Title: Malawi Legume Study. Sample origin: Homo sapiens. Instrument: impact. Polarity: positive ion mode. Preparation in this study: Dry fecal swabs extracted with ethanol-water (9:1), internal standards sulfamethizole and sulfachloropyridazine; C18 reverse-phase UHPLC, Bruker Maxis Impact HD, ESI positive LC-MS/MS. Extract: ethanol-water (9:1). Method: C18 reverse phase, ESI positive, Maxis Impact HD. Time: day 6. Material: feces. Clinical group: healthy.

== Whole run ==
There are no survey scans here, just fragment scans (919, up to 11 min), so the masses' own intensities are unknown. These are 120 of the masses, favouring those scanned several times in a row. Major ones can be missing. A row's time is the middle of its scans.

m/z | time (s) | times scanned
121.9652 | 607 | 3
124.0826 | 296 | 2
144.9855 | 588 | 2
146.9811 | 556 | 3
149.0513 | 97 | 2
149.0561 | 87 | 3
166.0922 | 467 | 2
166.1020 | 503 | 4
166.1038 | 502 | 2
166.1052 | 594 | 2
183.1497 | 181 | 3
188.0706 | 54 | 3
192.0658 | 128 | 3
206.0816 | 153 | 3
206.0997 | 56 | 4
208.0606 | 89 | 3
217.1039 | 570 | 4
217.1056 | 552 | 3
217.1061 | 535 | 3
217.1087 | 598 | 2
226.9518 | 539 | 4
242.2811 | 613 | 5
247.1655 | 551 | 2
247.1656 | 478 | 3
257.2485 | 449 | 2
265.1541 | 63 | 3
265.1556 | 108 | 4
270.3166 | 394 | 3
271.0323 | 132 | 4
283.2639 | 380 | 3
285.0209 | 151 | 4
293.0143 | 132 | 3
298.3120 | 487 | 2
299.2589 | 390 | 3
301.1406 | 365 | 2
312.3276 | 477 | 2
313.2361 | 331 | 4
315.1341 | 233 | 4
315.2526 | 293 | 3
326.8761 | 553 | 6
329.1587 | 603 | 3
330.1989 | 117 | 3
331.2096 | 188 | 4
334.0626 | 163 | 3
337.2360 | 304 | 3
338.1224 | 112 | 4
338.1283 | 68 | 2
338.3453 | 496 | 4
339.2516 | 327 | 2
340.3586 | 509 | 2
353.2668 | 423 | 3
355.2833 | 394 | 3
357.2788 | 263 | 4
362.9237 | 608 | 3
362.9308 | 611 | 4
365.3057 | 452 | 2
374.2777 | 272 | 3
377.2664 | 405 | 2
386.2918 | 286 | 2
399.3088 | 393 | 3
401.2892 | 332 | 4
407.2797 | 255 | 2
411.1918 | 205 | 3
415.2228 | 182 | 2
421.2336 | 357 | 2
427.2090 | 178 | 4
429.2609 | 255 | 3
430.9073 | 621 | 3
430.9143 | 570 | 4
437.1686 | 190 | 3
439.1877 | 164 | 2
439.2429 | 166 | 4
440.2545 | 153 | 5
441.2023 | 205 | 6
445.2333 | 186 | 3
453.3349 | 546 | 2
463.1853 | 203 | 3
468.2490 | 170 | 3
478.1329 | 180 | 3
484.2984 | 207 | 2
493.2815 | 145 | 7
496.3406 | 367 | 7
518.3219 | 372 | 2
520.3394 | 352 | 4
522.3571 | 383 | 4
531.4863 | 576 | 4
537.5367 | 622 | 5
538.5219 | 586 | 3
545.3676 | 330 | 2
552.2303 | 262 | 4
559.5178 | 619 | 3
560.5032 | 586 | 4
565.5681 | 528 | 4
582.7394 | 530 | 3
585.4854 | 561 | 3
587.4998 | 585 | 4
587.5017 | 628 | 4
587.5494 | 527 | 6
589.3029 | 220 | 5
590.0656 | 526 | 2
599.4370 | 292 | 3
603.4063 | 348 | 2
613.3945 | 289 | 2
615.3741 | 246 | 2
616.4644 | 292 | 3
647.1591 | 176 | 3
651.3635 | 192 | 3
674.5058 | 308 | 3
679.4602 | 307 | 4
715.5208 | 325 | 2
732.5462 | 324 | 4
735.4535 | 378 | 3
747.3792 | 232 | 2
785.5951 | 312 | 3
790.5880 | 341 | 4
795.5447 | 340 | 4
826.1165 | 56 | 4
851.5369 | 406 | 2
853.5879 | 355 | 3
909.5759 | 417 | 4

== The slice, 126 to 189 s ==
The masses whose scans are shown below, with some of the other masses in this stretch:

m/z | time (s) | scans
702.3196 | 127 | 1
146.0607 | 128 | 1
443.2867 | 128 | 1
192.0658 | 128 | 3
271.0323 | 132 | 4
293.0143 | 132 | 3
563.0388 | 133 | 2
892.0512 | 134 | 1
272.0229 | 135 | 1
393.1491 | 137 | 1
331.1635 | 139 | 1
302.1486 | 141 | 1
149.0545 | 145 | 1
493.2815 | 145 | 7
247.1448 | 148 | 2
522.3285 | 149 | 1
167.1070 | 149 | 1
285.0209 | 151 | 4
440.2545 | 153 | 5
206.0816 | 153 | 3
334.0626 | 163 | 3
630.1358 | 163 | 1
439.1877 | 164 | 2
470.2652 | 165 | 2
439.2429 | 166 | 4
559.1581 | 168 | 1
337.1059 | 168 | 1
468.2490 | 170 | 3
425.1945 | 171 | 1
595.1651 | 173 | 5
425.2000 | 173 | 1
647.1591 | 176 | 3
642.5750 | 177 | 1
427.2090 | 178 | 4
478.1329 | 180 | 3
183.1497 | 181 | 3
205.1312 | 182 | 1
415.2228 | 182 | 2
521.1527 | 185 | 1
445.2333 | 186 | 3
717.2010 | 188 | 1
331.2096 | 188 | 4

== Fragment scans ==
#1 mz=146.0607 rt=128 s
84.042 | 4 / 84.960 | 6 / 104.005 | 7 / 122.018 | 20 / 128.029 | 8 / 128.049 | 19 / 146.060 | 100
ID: The ion is C9H8NO+. A better scan would help confirm this.

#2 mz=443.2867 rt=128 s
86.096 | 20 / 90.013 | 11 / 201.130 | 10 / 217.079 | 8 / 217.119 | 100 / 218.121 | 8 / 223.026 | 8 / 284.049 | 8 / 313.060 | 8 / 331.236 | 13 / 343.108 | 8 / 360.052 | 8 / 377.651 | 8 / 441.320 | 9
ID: Best ion formula, uncertain: C21H39N4O6+.
Ranked candidates for C21H38N4O6 [M+H]+: 6% CCC(C)C(N)C(=O)NC(C(=O)N1CCCC1C(=O)NC(C(=O)O)C(C)O)C(C)CC (in silico) | 4% CCC(C)C(NC(=O)C(N)CC(C)C)C(=O)N1CCCC1C(=O)NC(C(=O)O)C(C)O (in silico) | 90% something else
Peak assignments: 86.096: C5H12N+ | 217.119: C9H17N2O4+

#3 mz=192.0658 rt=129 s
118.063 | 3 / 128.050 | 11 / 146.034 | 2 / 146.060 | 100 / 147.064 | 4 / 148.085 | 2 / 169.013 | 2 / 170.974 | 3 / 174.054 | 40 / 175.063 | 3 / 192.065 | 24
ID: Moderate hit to (2-oxo-2,3-dihydro-1H-indol-3-yl)acetic acid, O=C(O)CC1C(=O)Nc2ccccc21; C10H9NO3 as [M+H]+. The formula is firmer than the structure. Ambiguous: O=C(O)Cc1c(O)[nH]c2ccccc12 fits too.
Peak assignments: 128.050: C9H6N+ (loss of CH2O2 + H2O) | 146.060: C9H8NO+ (loss of CH2O2) | 174.054: C10H8NO2+ (loss of H2O) | 192.065: precursor

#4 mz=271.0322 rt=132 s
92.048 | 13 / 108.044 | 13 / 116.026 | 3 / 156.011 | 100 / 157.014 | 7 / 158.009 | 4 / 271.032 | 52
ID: Putatively sulfamethizole (C9H10N4O2S2, [M+H]+): Cc1nnc(NS(=O)(=O)c2ccc(N)cc2)s1.
Peak assignments: 92.048: C6H6N+ (*c1ccc(N)cc1) | 108.044: C6H6NO+ | 156.011: C6H6NO2S+ (*S(=O)(=O)c1ccc(N)cc1) | 158.009: C6H8NS2+ | 271.032: precursor

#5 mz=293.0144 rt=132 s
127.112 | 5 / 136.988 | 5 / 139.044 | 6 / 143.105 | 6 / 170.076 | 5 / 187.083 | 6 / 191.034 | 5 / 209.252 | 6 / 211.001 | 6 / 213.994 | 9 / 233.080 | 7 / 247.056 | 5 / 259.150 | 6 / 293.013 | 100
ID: Comes out with scan 4, and together they fit one molecule, C9H10N4O2S2, as [M+H]+ there and [M+Na]+ here. So this ion is probably C9H10N4NaO2S2+.

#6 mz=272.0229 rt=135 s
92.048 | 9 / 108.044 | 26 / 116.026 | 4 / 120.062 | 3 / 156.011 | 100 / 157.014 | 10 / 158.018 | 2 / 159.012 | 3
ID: Candidate ion formulas, none certain: C10H10NO6S+ 0.81. Top candidate: [M+H]+ of C10H9NO6S. If C10H10NO6S+: fragment formulas: 156.011 C6H6NO2S+, 108.044 C6H6NO+.

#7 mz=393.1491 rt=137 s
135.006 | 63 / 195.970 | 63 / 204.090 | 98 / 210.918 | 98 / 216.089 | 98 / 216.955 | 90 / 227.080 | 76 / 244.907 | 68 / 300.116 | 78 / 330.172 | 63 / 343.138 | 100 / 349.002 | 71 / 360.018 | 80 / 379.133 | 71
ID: Best ion formula, uncertain: C16H21N6O6+. A better scan would help confirm this.

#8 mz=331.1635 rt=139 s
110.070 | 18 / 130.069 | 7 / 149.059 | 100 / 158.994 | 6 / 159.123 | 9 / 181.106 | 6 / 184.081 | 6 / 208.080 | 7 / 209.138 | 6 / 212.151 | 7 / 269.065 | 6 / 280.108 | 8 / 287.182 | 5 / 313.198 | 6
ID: C18H23N2O4+; most likely C18H22N2O4 as [M+H]+. No structure assigned. A better scan would help confirm this.
Peak assignments: 149.059: C9H9O2+

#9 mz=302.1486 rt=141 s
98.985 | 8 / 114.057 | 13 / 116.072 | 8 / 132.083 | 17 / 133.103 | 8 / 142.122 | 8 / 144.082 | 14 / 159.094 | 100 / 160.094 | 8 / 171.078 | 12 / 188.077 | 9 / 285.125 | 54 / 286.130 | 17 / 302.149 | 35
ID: Best ion formula, uncertain: C16H20N3O3+.

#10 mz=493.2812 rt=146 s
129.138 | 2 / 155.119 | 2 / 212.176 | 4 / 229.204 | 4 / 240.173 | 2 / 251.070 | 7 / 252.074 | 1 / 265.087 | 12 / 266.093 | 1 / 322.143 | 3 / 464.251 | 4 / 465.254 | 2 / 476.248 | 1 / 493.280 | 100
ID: C28H37N4O4+; most likely C28H36N4O4 as [M+H]+. No structure assigned.
Ranked candidates for C28H36N4O4 [M+H]+: 27% O=C1C2c3cc(ccc3OC2c2ccc(O)cc2)C2CC(O)=NCCCN1CCCCNCCCN2 | 15% O=C1CC2NCCCNCCCCN(CCCN1)C(=O)C=Cc1ccc(O)c(c1)Oc1ccc2cc1 | 14% O=C1CC2NCCCNCCCCN(CCCN1)C(=O)C1c3c(cccc32)OC1c1ccc(O)cc1 | 44% something else
Peak assignments: 129.138: C7H17N2+ | 155.119: C8H15N2O+ | 212.176: C11H22N3O+ | 251.070: C16H11O3+ | 265.087: C17H13O3+ | 322.143: C20H20NO3+ | 464.251: C27H34N3O4+ (loss of CH3N) | 493.280: precursor

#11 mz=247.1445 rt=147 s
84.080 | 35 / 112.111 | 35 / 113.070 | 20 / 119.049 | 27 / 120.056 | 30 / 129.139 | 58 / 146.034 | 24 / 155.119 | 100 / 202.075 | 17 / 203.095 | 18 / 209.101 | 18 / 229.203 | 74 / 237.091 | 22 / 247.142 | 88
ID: By mass alone: 112.111 C7H14N+, 84.080 C5H10N+. Commonly read as 84.080 (lysine or pipecolate immonium), though other structures fit.

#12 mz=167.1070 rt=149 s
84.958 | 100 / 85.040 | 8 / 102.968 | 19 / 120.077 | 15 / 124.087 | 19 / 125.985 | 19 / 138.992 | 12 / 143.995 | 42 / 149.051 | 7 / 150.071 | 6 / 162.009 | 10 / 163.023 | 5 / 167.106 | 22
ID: Best ion formula, uncertain: C10H15O2+. Some main peaks are unassigned, so the spectrum may be mixed.

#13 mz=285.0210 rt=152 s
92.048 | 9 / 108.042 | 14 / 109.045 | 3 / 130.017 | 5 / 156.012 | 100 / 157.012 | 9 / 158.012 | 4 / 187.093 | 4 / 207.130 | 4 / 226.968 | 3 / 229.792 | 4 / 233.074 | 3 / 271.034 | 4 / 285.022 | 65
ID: Tentatively Sulfachloropyridazine, Nc1ccc(S(=O)(=O)Nc2ccc(Cl)nn2)cc1 (C10H9ClN4O2S, [M+H]+). A better scan would help confirm this.
Ranked candidates for C10H9ClN4O2S [M+H]+: 54% Sulfachloropyridazine, Nc1ccc(S(=O)(=O)Nc2ccc(Cl)nn2)cc1 | 33% Sulfaclozine, Nc1ccc(S(=O)(=O)Nc2cncc(Cl)n2)cc1 | 3% sulfachlorpyrazine, Nc1ccc(S(=O)(=O)Nc2cnc(Cl)cn2)cc1 | 10% something else
Peak assignments: 92.048: C6H6N+ | 130.017: C4H5ClN3+ | 156.012: C6H6NO2S+ | 158.012: C5H5ClN3O+ | 285.022: precursor

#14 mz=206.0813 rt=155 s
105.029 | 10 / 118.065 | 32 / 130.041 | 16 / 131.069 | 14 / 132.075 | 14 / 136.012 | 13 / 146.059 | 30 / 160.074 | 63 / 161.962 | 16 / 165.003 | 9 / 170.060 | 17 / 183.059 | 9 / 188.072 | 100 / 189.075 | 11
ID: Losses from the precursor: H2O to 188.072, 2 H2O to 170.060, C2H4O2 to 146.059. By mass alone: 118.065 C8H8N+.

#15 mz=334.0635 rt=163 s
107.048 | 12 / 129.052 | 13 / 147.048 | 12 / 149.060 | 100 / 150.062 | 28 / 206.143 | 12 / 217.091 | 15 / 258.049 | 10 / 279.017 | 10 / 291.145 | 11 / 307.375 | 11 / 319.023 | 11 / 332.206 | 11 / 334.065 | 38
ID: Precursor ion composition C15H13FN3O3S+; no structure assigned.
Peak assignments: 107.048: C7H7O+ | 258.049: C13H9FN3S+ (loss of C2H4O3) | 334.065: precursor

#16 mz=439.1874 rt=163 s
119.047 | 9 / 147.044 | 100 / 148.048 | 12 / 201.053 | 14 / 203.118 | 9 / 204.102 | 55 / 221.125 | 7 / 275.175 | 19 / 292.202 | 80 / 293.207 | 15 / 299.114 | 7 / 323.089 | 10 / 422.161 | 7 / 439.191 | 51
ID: Best ion formula, uncertain: C24H27N2O6+. A better scan would help confirm this.
Peak assignments: 147.044: C9H7O2+ | 203.118: C12H15N2O+ | 204.102: C12H14NO2+ | 275.175: C16H23N2O2+ | 323.089: C19H15O5+ | 422.161: C24H24NO6+ (loss of NH3) | 439.191: precursor

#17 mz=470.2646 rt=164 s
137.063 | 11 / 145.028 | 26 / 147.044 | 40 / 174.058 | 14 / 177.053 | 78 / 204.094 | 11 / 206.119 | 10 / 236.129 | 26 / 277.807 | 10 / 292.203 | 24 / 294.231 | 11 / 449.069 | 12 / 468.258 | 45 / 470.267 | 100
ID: Best ion formula, uncertain: C26H36N3O5+. A better scan would help confirm this.
Peak assignments: 145.028: C9H5O2+ | 147.044: C9H7O2+ | 206.119: C12H16NO2+ | 236.129: C13H18NO3+ | 292.203: C16H26N3O2+ | 470.267: precursor

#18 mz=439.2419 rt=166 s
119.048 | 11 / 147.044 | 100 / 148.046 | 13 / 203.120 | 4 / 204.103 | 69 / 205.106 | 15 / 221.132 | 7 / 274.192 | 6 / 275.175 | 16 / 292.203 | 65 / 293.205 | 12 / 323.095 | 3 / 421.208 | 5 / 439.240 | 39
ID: Tentatively Dicoumaroyl Spermidine, O=C(C=Cc1ccc(O)cc1)NCCCCNCCCNC(=O)C=Cc1ccc(O)cc1 or a related isomer (C25H31N3O4, [M+H]+). The selected precursor is its M+1 isotope peak.

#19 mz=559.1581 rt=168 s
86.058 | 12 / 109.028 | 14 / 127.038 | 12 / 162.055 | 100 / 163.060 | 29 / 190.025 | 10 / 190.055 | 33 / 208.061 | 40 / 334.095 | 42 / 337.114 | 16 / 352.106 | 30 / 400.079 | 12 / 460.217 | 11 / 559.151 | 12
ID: Not annotated.

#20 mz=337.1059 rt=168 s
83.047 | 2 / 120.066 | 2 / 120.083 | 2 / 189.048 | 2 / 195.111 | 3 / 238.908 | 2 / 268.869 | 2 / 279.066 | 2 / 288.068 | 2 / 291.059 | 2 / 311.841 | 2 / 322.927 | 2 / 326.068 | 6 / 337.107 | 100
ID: By mass alone: 120.066 C4H10NO3+.

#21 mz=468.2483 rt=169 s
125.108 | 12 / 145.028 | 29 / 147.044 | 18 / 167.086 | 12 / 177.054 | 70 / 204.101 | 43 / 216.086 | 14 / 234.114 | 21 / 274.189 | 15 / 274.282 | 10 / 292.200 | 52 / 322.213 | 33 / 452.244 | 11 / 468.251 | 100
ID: C26H34N3O5+; most likely C26H33N3O5 as [M+H]+. No structure assigned.
Ranked candidates for C26H33N3O5 [M+H]+: 9% COc1cc(C=CC(=O)NCCCCNCCCNC(=O)C=Cc2ccc(O)cc2)ccc1O | 8% COc1cc(C=CC(=O)N(CCCCN)CCCNC(=O)C=Cc2ccc(O)cc2)ccc1O | 6% COc1cc(C=CC(=O)N(CCCN)CCCCNC(=O)C=Cc2ccc(O)cc2)ccc1O | 5% COc1cc(C=CC(=O)NCCCNCCCCNC(=O)C=Cc2ccc(O)cc2)ccc1O | 72% something else
Peak assignments: 125.108: C7H13N2+ | 145.028: C9H5O2+ | 147.044: C9H7O2+ | 167.086: C13H11+ | 177.054: C10H9O3+ | 204.101: C12H14NO2+ | 216.086: C9H14NO5+ | 234.114: C13H16NO3+ | 322.213: C17H28N3O3+ | 468.251: precursor

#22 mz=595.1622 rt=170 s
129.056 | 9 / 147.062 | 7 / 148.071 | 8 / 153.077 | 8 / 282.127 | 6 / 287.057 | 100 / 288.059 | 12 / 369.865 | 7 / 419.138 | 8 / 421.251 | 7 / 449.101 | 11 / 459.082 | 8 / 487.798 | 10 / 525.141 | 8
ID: Best ion formula, uncertain: C27H31O15+.
Peak assignments: 129.056: C6H9O3+ | 153.077: C5H13O5+ | 287.057: C15H11O6+

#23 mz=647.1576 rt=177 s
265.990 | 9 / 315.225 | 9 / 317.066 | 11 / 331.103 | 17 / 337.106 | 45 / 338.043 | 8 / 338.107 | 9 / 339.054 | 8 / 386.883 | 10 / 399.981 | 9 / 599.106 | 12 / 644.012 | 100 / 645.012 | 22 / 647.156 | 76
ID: C28H32NaO16+; most likely C28H32O16 as [M+Na]+. No structure assigned.

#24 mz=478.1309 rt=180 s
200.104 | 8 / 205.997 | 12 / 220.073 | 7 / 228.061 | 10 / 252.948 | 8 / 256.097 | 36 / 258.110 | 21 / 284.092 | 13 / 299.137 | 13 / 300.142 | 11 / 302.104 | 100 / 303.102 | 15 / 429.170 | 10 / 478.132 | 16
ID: Best ion formula, uncertain: C22H24NO11+. A better scan would help confirm this.
Peak assignments: 256.097: C15H14NO3+ | 284.092: C16H14NO4+ | 302.104: C16H16NO5+ | 303.102: C20H15O3+ | 478.132: precursor

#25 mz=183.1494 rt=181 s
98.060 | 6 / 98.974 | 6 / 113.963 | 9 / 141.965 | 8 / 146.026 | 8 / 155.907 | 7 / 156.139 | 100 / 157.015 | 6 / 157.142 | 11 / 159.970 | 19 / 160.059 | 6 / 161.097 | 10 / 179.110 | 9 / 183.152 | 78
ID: Losses from the precursor: HCN to 156.139. By mass alone: 156.139 C9H18NO+.

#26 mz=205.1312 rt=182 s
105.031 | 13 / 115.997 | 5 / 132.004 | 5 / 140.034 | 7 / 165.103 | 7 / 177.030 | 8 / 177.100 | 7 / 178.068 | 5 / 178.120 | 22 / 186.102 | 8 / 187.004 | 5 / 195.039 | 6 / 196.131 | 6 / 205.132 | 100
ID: The ion is C10H18N2NaO+. A better scan would help confirm this.

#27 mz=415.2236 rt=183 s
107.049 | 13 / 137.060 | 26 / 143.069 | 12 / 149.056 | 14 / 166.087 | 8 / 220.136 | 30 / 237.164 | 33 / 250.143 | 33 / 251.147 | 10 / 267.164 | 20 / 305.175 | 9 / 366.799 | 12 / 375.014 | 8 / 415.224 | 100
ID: Best ion formula, uncertain: C23H31N2O5+. A better scan would help confirm this.
Peak assignments: 107.049: C7H7O+ | 137.060: C8H9O2+ | 143.069: C7H11O3+ | 149.056: C4H9N2O4+ | 166.087: C9H12NO2+ | 237.164: C18H21+ | 250.143: C14H20NO3+ | 305.175: C18H25O4+ | 415.224: precursor

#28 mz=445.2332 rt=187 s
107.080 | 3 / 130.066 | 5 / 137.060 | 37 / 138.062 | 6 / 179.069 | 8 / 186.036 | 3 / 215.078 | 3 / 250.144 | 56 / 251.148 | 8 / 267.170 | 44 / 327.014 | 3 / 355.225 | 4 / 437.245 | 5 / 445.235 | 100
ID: Tentatively JBIR-94, COc1cc(CCC(=O)NCCCCNC(=O)CCc2ccc(O)c(OC)c2)ccc1O (C24H32N2O6, [M+H]+). Class: Phenols.
Ranked candidates for C24H32N2O6 [M+H]+: 56% JBIR-94, COc1cc(CCC(=O)NCCCCNC(=O)CCc2ccc(O)c(OC)c2)ccc1O | 3% COc1ccc(CCC(=O)NCCCCNC(=O)CCc2ccc(OC)c(O)c2)cc1O (in silico) | 41% something else
Peak assignments: 107.080: C3H11N2O2+ | 130.066: C9H8N+ | 137.060: C8H9O2+ | 179.069: C10H11O3+ | 250.144: C14H20NO3+ | 267.170: C14H23N2O3+ | 445.235: precursor

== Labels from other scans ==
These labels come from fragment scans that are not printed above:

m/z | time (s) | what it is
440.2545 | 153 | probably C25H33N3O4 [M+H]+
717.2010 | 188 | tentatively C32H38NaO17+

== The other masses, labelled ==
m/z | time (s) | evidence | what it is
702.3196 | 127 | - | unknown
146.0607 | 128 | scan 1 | probably C9H8NO+
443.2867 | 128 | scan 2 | tentatively C21H39N4O6+
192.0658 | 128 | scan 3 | tentatively (2-oxo-2,3-dihydro-1H-indol-3-yl)acetic acid or an isomer, C10H9NO3 [M+H]+
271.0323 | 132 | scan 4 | putatively sulfamethizole, C9H10N4O2S2 [M+H]+, often an added standard
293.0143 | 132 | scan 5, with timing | probably [M+Na]+ of the molecule that gives 271.0323 (putatively sulfamethizole), often an added standard
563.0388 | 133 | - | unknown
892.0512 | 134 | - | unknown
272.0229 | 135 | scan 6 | unknown
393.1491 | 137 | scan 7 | tentatively C16H21N6O6+
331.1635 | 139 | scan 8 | probably C18H22N2O4 [M+H]+
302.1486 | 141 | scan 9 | tentatively C16H20N3O3+
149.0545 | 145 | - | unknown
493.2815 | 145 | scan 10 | probably C28H36N4O4 [M+H]+
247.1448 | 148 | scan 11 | unknown
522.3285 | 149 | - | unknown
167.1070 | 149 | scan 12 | tentatively C10H15O2+ (the spectrum may be mixed)
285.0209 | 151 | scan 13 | tentatively Sulfachloropyridazine, C10H9ClN4O2S [M+H]+, often an added standard
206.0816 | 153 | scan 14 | unknown
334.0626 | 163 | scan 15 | C15H13FN3O3S+
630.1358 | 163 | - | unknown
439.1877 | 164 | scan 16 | tentatively C24H27N2O6+
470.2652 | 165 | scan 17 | tentatively C26H36N3O5+
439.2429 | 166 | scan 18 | perhaps an isotope peak of C25H32N3O4+
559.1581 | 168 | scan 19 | unknown
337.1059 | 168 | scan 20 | unknown
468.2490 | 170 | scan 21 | probably C26H33N3O5 [M+H]+
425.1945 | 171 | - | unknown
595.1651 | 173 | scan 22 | tentatively C27H31O15+
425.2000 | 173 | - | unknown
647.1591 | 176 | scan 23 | probably C28H32O16 [M+Na]+
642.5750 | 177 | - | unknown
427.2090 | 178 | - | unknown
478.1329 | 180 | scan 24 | tentatively C22H24NO11+
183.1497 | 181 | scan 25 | unknown
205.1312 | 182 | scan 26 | probably C10H18N2NaO+
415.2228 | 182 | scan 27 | tentatively C23H31N2O5+
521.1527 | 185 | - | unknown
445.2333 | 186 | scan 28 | tentatively JBIR-94, C24H32N2O6 [M+H]+
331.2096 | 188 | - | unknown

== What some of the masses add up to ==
- At 132 s, 2 masses probably come from one molecule, putatively sulfamethizole (C9H10N4O2S2), often an added standard: 271.0323 [M+H]+ and 293.0143 [M+Na]+.